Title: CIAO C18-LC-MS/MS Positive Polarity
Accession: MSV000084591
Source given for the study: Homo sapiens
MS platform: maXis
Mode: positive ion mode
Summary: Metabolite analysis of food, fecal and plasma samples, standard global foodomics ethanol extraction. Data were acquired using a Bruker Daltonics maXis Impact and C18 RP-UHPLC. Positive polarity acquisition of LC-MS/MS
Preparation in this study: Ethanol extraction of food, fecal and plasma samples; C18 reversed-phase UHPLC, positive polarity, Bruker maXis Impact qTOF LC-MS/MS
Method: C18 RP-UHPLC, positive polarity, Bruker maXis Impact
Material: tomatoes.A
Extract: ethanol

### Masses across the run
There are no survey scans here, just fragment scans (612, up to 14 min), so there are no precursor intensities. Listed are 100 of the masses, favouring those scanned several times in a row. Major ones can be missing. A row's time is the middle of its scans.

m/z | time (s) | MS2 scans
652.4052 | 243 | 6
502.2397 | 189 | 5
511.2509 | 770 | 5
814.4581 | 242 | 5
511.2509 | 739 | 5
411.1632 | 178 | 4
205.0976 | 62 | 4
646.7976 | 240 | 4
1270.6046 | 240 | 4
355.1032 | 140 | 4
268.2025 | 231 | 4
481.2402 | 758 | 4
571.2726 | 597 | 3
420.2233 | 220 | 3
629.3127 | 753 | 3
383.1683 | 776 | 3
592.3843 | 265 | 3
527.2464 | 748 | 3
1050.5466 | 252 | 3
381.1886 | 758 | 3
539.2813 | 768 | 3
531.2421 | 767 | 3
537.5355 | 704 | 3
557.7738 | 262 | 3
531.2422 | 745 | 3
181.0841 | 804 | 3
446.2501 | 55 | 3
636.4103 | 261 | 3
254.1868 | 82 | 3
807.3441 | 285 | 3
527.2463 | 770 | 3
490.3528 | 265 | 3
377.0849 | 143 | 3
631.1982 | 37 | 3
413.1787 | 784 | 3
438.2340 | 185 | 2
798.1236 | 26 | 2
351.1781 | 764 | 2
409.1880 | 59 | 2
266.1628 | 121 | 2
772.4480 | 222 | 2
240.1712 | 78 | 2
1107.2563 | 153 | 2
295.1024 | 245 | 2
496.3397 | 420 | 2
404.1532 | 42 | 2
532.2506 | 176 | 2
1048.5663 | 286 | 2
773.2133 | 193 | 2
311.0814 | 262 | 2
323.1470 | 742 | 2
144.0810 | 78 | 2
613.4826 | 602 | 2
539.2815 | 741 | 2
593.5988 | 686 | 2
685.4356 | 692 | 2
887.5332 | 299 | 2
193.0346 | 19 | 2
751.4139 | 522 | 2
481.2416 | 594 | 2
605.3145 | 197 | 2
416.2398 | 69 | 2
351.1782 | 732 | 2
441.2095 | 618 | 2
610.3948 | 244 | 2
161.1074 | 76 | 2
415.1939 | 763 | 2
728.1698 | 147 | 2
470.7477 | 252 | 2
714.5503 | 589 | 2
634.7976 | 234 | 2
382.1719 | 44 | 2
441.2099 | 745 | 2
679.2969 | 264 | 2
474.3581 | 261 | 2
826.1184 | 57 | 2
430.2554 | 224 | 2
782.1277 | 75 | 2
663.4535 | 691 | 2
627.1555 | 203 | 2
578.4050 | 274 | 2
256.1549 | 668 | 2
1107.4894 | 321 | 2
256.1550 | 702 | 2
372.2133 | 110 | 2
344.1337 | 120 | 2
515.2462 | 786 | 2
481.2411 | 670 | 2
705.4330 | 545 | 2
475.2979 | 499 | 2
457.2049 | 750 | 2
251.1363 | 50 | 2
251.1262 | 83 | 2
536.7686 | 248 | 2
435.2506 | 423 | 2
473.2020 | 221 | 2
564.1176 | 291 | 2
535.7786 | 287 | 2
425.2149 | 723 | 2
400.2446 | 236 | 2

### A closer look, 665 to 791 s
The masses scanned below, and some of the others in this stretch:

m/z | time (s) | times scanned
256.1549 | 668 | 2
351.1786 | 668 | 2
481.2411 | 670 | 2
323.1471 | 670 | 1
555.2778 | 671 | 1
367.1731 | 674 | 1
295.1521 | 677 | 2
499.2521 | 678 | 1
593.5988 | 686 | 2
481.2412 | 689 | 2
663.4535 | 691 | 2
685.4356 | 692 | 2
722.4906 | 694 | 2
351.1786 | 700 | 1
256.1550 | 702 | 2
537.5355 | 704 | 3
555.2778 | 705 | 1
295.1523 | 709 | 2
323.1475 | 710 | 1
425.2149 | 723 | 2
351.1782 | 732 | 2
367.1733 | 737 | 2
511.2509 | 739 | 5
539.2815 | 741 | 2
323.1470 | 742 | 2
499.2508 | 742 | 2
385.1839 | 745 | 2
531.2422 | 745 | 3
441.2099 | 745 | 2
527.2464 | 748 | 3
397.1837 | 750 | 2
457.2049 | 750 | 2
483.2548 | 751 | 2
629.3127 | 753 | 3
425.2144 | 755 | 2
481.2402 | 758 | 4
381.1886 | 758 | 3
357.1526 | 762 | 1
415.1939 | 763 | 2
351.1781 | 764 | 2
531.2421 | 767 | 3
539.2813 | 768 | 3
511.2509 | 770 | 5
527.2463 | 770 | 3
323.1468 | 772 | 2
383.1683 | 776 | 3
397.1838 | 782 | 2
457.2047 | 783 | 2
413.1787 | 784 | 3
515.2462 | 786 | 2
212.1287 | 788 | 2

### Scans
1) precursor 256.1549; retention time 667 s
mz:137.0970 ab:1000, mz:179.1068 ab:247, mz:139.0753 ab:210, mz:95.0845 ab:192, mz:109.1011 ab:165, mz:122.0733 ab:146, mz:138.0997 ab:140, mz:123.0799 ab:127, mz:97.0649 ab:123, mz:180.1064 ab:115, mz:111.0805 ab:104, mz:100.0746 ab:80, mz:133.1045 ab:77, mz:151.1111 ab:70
Ion formula C13H22NO4+; adduct and structure open. Confidence 0.97.
Annotated peaks:
  97.0649 C6H9O+
  109.1011 C8H13+
  111.0805 C7H11O+
  122.0733 C8H10O+•
  123.0799 C8H11O+
  137.0970 C9H13O+
  139.0753 C8H11O2+
  151.1111 C10H15O+
  179.1068 C11H15O2+ (loss of C2H7NO2)

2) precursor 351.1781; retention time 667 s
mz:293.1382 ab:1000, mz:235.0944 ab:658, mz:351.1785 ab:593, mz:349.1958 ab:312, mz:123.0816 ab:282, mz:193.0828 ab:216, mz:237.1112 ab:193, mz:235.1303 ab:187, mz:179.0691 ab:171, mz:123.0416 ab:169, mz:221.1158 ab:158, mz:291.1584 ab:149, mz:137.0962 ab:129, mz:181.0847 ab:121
Likely formula C17H28O6 ([M+Na]+, ion C17H28NaO6+).

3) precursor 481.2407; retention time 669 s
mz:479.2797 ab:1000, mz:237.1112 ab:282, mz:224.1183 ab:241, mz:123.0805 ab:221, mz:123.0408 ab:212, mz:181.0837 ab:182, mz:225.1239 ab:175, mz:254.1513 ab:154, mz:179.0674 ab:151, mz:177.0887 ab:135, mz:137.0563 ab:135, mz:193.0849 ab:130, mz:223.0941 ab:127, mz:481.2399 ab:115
Small ions: 123.0805 C8H11O+.

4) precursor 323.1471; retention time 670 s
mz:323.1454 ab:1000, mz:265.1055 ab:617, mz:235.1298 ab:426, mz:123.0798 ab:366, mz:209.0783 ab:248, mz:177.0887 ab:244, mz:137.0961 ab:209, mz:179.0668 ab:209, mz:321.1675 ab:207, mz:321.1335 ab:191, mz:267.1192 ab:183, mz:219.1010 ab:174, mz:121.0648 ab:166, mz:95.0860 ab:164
Ion formula probably C15H24NaO6+. Confidence 0.85.
Annotated peaks:
  95.0860 C7H11+
  121.0648 C8H9O+
  123.0798 C8H11O+
  137.0961 C9H13O+
  177.0887 C9H14NaO2+
  209.0783 C9H14NaO4+
  219.1010 C13H15O3+
  235.1298 C12H20NaO3+ (loss of C3H4O3)
  265.1055 C12H18NaO5+ (loss of C3H6O)
  323.1454 precursor

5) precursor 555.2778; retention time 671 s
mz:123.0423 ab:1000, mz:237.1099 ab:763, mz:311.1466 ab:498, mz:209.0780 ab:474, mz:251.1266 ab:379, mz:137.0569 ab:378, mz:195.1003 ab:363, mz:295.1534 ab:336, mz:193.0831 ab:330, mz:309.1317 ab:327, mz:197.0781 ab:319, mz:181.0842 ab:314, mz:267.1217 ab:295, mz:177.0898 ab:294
No confident match or formula.

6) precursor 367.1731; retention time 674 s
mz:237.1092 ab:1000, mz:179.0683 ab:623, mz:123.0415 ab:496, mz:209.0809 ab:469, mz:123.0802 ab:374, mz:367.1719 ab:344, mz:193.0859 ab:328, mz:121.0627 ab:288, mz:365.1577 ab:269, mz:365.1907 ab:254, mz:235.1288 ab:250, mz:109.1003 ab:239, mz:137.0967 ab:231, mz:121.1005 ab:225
Ion formula probably C17H28NaO7+. This spectrum alone may not be enough to confirm it. Confidence 0.66.
Annotated peaks:
  121.0627 C6H10NaO+
  121.1005 C9H13+
  123.0415 C5H8NaO2+
  123.0802 C8H11O+
  137.0967 C9H13O+
  179.0683 C8H12NaO3+
  193.0859 C11H13O3+
  209.0809 C11H13O4+
  237.1092 C11H18NaO4+
  367.1719 precursor

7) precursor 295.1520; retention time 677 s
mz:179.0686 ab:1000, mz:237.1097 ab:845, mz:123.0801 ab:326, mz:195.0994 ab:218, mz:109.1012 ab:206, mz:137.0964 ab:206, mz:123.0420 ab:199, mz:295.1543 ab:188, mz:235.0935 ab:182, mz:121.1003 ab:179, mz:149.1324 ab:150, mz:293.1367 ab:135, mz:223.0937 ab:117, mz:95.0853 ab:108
Small ions: 149.1324 C11H17+, 137.0964 C9H13O+, 109.1012 C8H13+, 95.0853 C7H11+. Tentative formulas, best first: C14H22F3O3+ 0.17.

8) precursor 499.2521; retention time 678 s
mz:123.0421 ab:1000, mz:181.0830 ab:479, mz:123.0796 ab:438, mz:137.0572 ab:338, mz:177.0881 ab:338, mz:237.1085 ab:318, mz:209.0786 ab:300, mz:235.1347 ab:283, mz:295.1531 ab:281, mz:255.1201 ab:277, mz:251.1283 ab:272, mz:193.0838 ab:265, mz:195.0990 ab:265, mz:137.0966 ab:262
Ion formula probably C23H40NaO10+. Confidence 0.56.
Annotated peaks:
  123.0421 C5H8NaO2+
  123.0796 C8H11O+
  137.0572 C6H10NaO2+
  137.0966 C9H13O+
  177.0881 C9H14NaO2+
  181.0830 C8H14NaO3+
  193.0838 C9H14NaO3+
  195.0990 C9H16NaO3+
  209.0786 C9H14NaO4+
  251.1283 C14H19O4+
  255.1201 C11H20NaO5+

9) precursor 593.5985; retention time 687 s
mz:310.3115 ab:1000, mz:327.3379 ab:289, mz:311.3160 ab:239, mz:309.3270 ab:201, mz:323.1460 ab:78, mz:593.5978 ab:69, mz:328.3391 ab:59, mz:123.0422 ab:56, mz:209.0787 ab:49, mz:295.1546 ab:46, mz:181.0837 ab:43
[M+H]+ of C38H76N2O2; a weak lead is CCCCCCCCCCCCCCCCCC(=O)NCCNC(=O)CCCCCCCCCCCCCCCCC or something close to it. A better scan would help confirm this. Confidence 0.63.
Annotated peaks:
  309.3270 C20H41N2+
  310.3115 C20H40NO+
  327.3379 C20H43N2O+
  593.5978 precursor

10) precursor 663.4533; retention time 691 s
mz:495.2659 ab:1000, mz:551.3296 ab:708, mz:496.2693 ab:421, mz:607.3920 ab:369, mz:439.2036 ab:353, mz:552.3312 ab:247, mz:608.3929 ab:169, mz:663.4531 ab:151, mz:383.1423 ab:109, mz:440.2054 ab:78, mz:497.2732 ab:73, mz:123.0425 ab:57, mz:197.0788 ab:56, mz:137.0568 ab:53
Tris(2,4-di-tert-butylphenyl)phosphate, C42H63O4P, [M+H]+, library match (level 2). SMILES CC(C)(C)c1ccc(OP(=O)(Oc2ccc(C(C)(C)C)cc2C(C)(C)C)Oc2ccc(C(C)(C)C)cc2C(C)(C)C)c(C(C)(C)C)c1. (Organic phosphoric acids and derivatives).
Annotated peaks:
  383.1423 C22H24O4P+
  439.2036 C26H32O4P+
  495.2659 C30H40O4P+
  551.3296 C34H48O4P+
  607.3920 C38H56O4P+ (loss of C4H8)
  663.4531 precursor

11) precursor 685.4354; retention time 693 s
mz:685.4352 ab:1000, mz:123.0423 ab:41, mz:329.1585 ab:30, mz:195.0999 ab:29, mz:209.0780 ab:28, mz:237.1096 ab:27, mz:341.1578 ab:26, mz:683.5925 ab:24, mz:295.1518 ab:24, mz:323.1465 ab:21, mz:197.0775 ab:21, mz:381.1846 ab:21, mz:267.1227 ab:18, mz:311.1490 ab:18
Comes out with scan 10, and the two masses fit one molecule, C42H63O4P, as [M+H]+ there and [M+Na]+ here. Going by this scan only: Unassigned.

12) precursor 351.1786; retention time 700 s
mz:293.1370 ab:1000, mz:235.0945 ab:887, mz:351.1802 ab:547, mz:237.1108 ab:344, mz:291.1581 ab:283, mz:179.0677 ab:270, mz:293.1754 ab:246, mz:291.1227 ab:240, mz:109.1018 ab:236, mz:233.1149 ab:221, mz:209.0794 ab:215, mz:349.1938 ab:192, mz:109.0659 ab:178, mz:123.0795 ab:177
Likely formula C17H28O6 ([M+Na]+, ion C17H28NaO6+). Confidence 0.71.
Annotated peaks:
  109.0659 C7H9O+
  109.1018 C8H13+
  179.0677 C8H12NaO3+
  209.0794 C9H14NaO4+
  233.1149 C12H18NaO3+
  235.0945 C11H16NaO4+
  237.1108 C11H18NaO4+
  291.1581 C15H24NaO4+ (loss of C2H4O2)
  293.1370 C14H22NaO5+ (loss of C3H6O)
  293.1754 C17H25O4+
  351.1802 precursor

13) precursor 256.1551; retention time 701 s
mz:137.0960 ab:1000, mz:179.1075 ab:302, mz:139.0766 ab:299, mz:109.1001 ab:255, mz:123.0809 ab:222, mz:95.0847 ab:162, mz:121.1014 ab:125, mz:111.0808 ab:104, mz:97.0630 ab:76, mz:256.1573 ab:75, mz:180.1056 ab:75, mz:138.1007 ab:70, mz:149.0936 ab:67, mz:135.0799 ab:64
Ion formula C13H22NO4+; adduct and structure open. Confidence 0.97.
Annotated peaks:
  95.0847 C7H11+
  111.0808 C7H11O+
  121.1014 C9H13+
  123.0809 C8H11O+
  135.0799 C9H11O+
  137.0960 C9H13O+
  179.1075 C11H15O2+ (loss of C2H7NO2)
  256.1573 precursor

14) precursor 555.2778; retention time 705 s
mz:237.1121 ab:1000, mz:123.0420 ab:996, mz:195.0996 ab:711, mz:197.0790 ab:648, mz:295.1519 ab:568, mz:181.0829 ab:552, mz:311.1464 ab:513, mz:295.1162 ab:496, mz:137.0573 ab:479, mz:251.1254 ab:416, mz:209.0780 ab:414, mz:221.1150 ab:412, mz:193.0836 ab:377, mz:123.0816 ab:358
Tentative formulas, best first: C26H44NaO11+ 0.32.

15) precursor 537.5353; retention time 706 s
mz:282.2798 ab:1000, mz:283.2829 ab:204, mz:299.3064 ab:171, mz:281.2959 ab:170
[M+H]+ of C34H68N2O2; a weak lead is N-[2-(hexadecanoylamino)ethyl]hexadecanamide, CCCCCCCCCCCCCCCC(=O)NCCNC(=O)CCCCCCCCCCCCCCC or something close to it. Confidence 0.68. Class: Fatty Acyls.
Annotated peaks:
  281.2959 C18H37N2+
  282.2798 C18H36NO+
  299.3064 C18H39N2O+

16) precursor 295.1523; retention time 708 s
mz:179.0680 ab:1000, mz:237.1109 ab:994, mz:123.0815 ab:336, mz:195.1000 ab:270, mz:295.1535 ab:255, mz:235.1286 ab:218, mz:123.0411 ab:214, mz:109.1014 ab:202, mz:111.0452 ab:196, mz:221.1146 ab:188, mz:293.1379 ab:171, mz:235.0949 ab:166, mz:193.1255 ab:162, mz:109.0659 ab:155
Ion formula probably C14H24NaO5+. A better scan would help confirm this. Confidence 0.78.
Annotated peaks:
  109.1014 C8H13+
  123.0411 C5H8NaO2+
  123.0815 C8H11O+
  179.0680 C8H12NaO3+
  195.1000 C9H16NaO3+
  221.1146 C11H18NaO3+ (loss of C3H6O2)
  235.0949 C11H16NaO4+ (loss of C3H8O)
  237.1109 C11H18NaO4+ (loss of C3H6O)
  295.1535 precursor
Ranked candidates for C14H24O5 [M+Na]+:
  1,2-bis[(4S)-2,2-dimethyl-1,3-dioxolan-4-yl]but-3-en-2-ol, C=CC(O)(CC1COC(C)(C)O1)C1COC(C)(C)O1 0.12
  none of these 0.88

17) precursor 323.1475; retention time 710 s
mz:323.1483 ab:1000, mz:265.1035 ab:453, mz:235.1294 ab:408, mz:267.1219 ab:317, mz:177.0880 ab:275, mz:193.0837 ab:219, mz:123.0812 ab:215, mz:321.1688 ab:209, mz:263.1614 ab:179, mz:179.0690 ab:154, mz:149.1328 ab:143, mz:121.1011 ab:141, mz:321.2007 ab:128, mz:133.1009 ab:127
Ion formula probably C15H24NaO6+. A better scan would help confirm this. Confidence 0.78.
Annotated peaks:
  121.1011 C9H13+
  123.0812 C8H11O+
  133.1009 C10H13+
  149.1328 C11H17+
  177.0880 C9H14NaO2+
  179.0690 C8H12NaO3+
  193.0837 C9H14NaO3+
  267.1219 C14H19O5+
  323.1483 precursor

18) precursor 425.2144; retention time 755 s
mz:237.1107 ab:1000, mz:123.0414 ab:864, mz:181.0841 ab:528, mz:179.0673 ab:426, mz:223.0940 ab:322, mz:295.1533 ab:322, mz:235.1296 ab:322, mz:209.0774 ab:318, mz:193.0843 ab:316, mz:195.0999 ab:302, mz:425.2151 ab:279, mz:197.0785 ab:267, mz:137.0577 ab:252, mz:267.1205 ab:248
Likely formula C20H34O8 ([M+Na]+, ion C20H34NaO8+). Confidence 0.90.
Annotated peaks:
  123.0414 C5H8NaO2+
  137.0577 C6H10NaO2+
  179.0673 C8H12NaO3+
  181.0841 C8H14NaO3+
  193.0843 C9H14NaO3+
  195.0999 C9H16NaO3+
  197.0785 C8H14NaO4+
  223.0940 C10H16NaO4+
  235.1296 C12H20NaO3+
  237.1107 C11H18NaO4+
  267.1205 C12H20NaO5+
  295.1533 C16H23O5+
  425.2151 precursor

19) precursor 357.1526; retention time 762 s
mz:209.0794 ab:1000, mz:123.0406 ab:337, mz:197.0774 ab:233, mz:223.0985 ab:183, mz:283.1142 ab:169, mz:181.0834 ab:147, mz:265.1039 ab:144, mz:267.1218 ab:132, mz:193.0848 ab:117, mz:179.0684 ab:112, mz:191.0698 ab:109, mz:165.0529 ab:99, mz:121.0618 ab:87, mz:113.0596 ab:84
Likely formula C15H26O8 ([M+Na]+, ion C15H26NaO8+). Confidence 0.81.
Annotated peaks:
  113.0596 C6H9O2+
  121.0618 C6H10NaO+
  165.0529 C7H10NaO3+
  179.0684 C8H12NaO3+
  181.0834 C8H14NaO3+
  191.0698 C11H11O3+
  209.0794 C9H14NaO4+
  265.1039 C12H18NaO5+ (loss of C3H8O3)
  283.1142 C12H20NaO6+ (loss of C3H6O2)

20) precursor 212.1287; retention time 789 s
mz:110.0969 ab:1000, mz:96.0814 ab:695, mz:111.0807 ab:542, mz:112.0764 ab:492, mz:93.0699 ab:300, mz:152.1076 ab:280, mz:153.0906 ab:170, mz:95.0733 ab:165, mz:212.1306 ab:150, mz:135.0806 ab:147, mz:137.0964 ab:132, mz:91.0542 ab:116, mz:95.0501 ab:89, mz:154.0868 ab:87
Ion formula C11H18NO3+; adduct and structure open. Confidence 0.99.
Annotated peaks:
  91.0542 C7H7+
  93.0699 C7H9+
  95.0501 C6H7O+
  96.0814 C6H10N+
  110.0969 C7H12N+
  111.0807 C7H11O+
  112.0764 C6H10NO+
  135.0806 C9H11O+ (loss of C2H7NO2)
  137.0964 C9H13O+ (loss of C2H5NO2)
  152.1076 C9H14NO+ (loss of C2H4O2)
  153.0906 C9H13O2+ (loss of C2H5NO)
  154.0868 C8H12NO2+ (loss of C3H6O)
  212.1306 precursor

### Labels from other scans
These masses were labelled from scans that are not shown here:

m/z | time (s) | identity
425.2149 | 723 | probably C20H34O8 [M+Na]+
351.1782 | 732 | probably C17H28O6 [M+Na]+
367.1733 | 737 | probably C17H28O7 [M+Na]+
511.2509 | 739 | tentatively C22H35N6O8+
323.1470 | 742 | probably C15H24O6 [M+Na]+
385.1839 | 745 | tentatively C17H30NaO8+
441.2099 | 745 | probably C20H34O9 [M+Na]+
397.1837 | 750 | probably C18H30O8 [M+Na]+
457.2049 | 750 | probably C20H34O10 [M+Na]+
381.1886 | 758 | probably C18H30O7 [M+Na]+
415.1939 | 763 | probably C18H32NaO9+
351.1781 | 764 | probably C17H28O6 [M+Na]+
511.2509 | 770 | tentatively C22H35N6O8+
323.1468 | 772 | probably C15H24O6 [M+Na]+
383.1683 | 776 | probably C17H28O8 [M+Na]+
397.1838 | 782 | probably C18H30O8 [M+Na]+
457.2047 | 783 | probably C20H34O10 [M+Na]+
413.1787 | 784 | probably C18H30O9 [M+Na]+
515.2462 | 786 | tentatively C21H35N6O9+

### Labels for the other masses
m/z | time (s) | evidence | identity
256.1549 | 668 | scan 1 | C13H22NO4+
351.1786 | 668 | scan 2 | probably C17H28O6 [M+Na]+
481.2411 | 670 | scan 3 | unknown
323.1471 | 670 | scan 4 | tentatively C15H24NaO6+
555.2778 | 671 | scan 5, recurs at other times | unknown (perhaps background, or a peak's tail)
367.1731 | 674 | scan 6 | tentatively C17H28NaO7+
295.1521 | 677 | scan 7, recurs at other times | unknown (perhaps background, or a peak's tail)
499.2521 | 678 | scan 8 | tentatively C23H40NaO10+
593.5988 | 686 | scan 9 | tentatively CCCCCCCCCCCCCCCCCC(=O)NCCNC(=O)CCCCCCCCCCCCCCCCC or an isomer, C38H76N2O2 [M+H]+, usually a lab contaminant
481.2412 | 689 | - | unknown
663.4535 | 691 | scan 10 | putatively Tris(2,4-di-tert-butylphenyl)phosphate, C42H63O4P [M+H]+, usually a lab contaminant
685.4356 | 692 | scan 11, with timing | probably [M+Na]+ of the molecule that gives 663.4535 (putatively Tris(2,4-di-tert-butylphenyl)phosphate), usually a lab contaminant
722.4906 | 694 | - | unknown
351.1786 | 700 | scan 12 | probably C17H28O6 [M+Na]+
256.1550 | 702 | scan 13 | C13H22NO4+
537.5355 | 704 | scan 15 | tentatively N-[2-(hexadecanoylamino)ethyl]hexadecanamide or an isomer, C34H68N2O2 [M+H]+, usually a lab contaminant
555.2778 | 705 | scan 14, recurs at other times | unknown (perhaps background, or a peak's tail)
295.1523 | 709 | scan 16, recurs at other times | tentatively C14H24NaO5+ (perhaps background, or a peak's tail)
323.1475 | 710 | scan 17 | tentatively C15H24NaO6+
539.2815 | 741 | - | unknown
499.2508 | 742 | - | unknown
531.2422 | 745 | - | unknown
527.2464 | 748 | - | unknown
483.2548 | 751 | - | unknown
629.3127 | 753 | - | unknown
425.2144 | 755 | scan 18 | probably C20H34O8 [M+Na]+
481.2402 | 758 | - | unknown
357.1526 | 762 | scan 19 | probably C15H26O8 [M+Na]+
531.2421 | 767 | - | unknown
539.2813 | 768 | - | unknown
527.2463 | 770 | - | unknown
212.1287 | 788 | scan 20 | C11H18NO3+

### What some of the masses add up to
- At 691 s, 2 masses probably come from one molecule, putatively Tris(2,4-di-tert-butylphenyl)phosphate (C42H63O4P), usually a lab contaminant: 663.4535 [M+H]+ and 685.4356 [M+Na]+.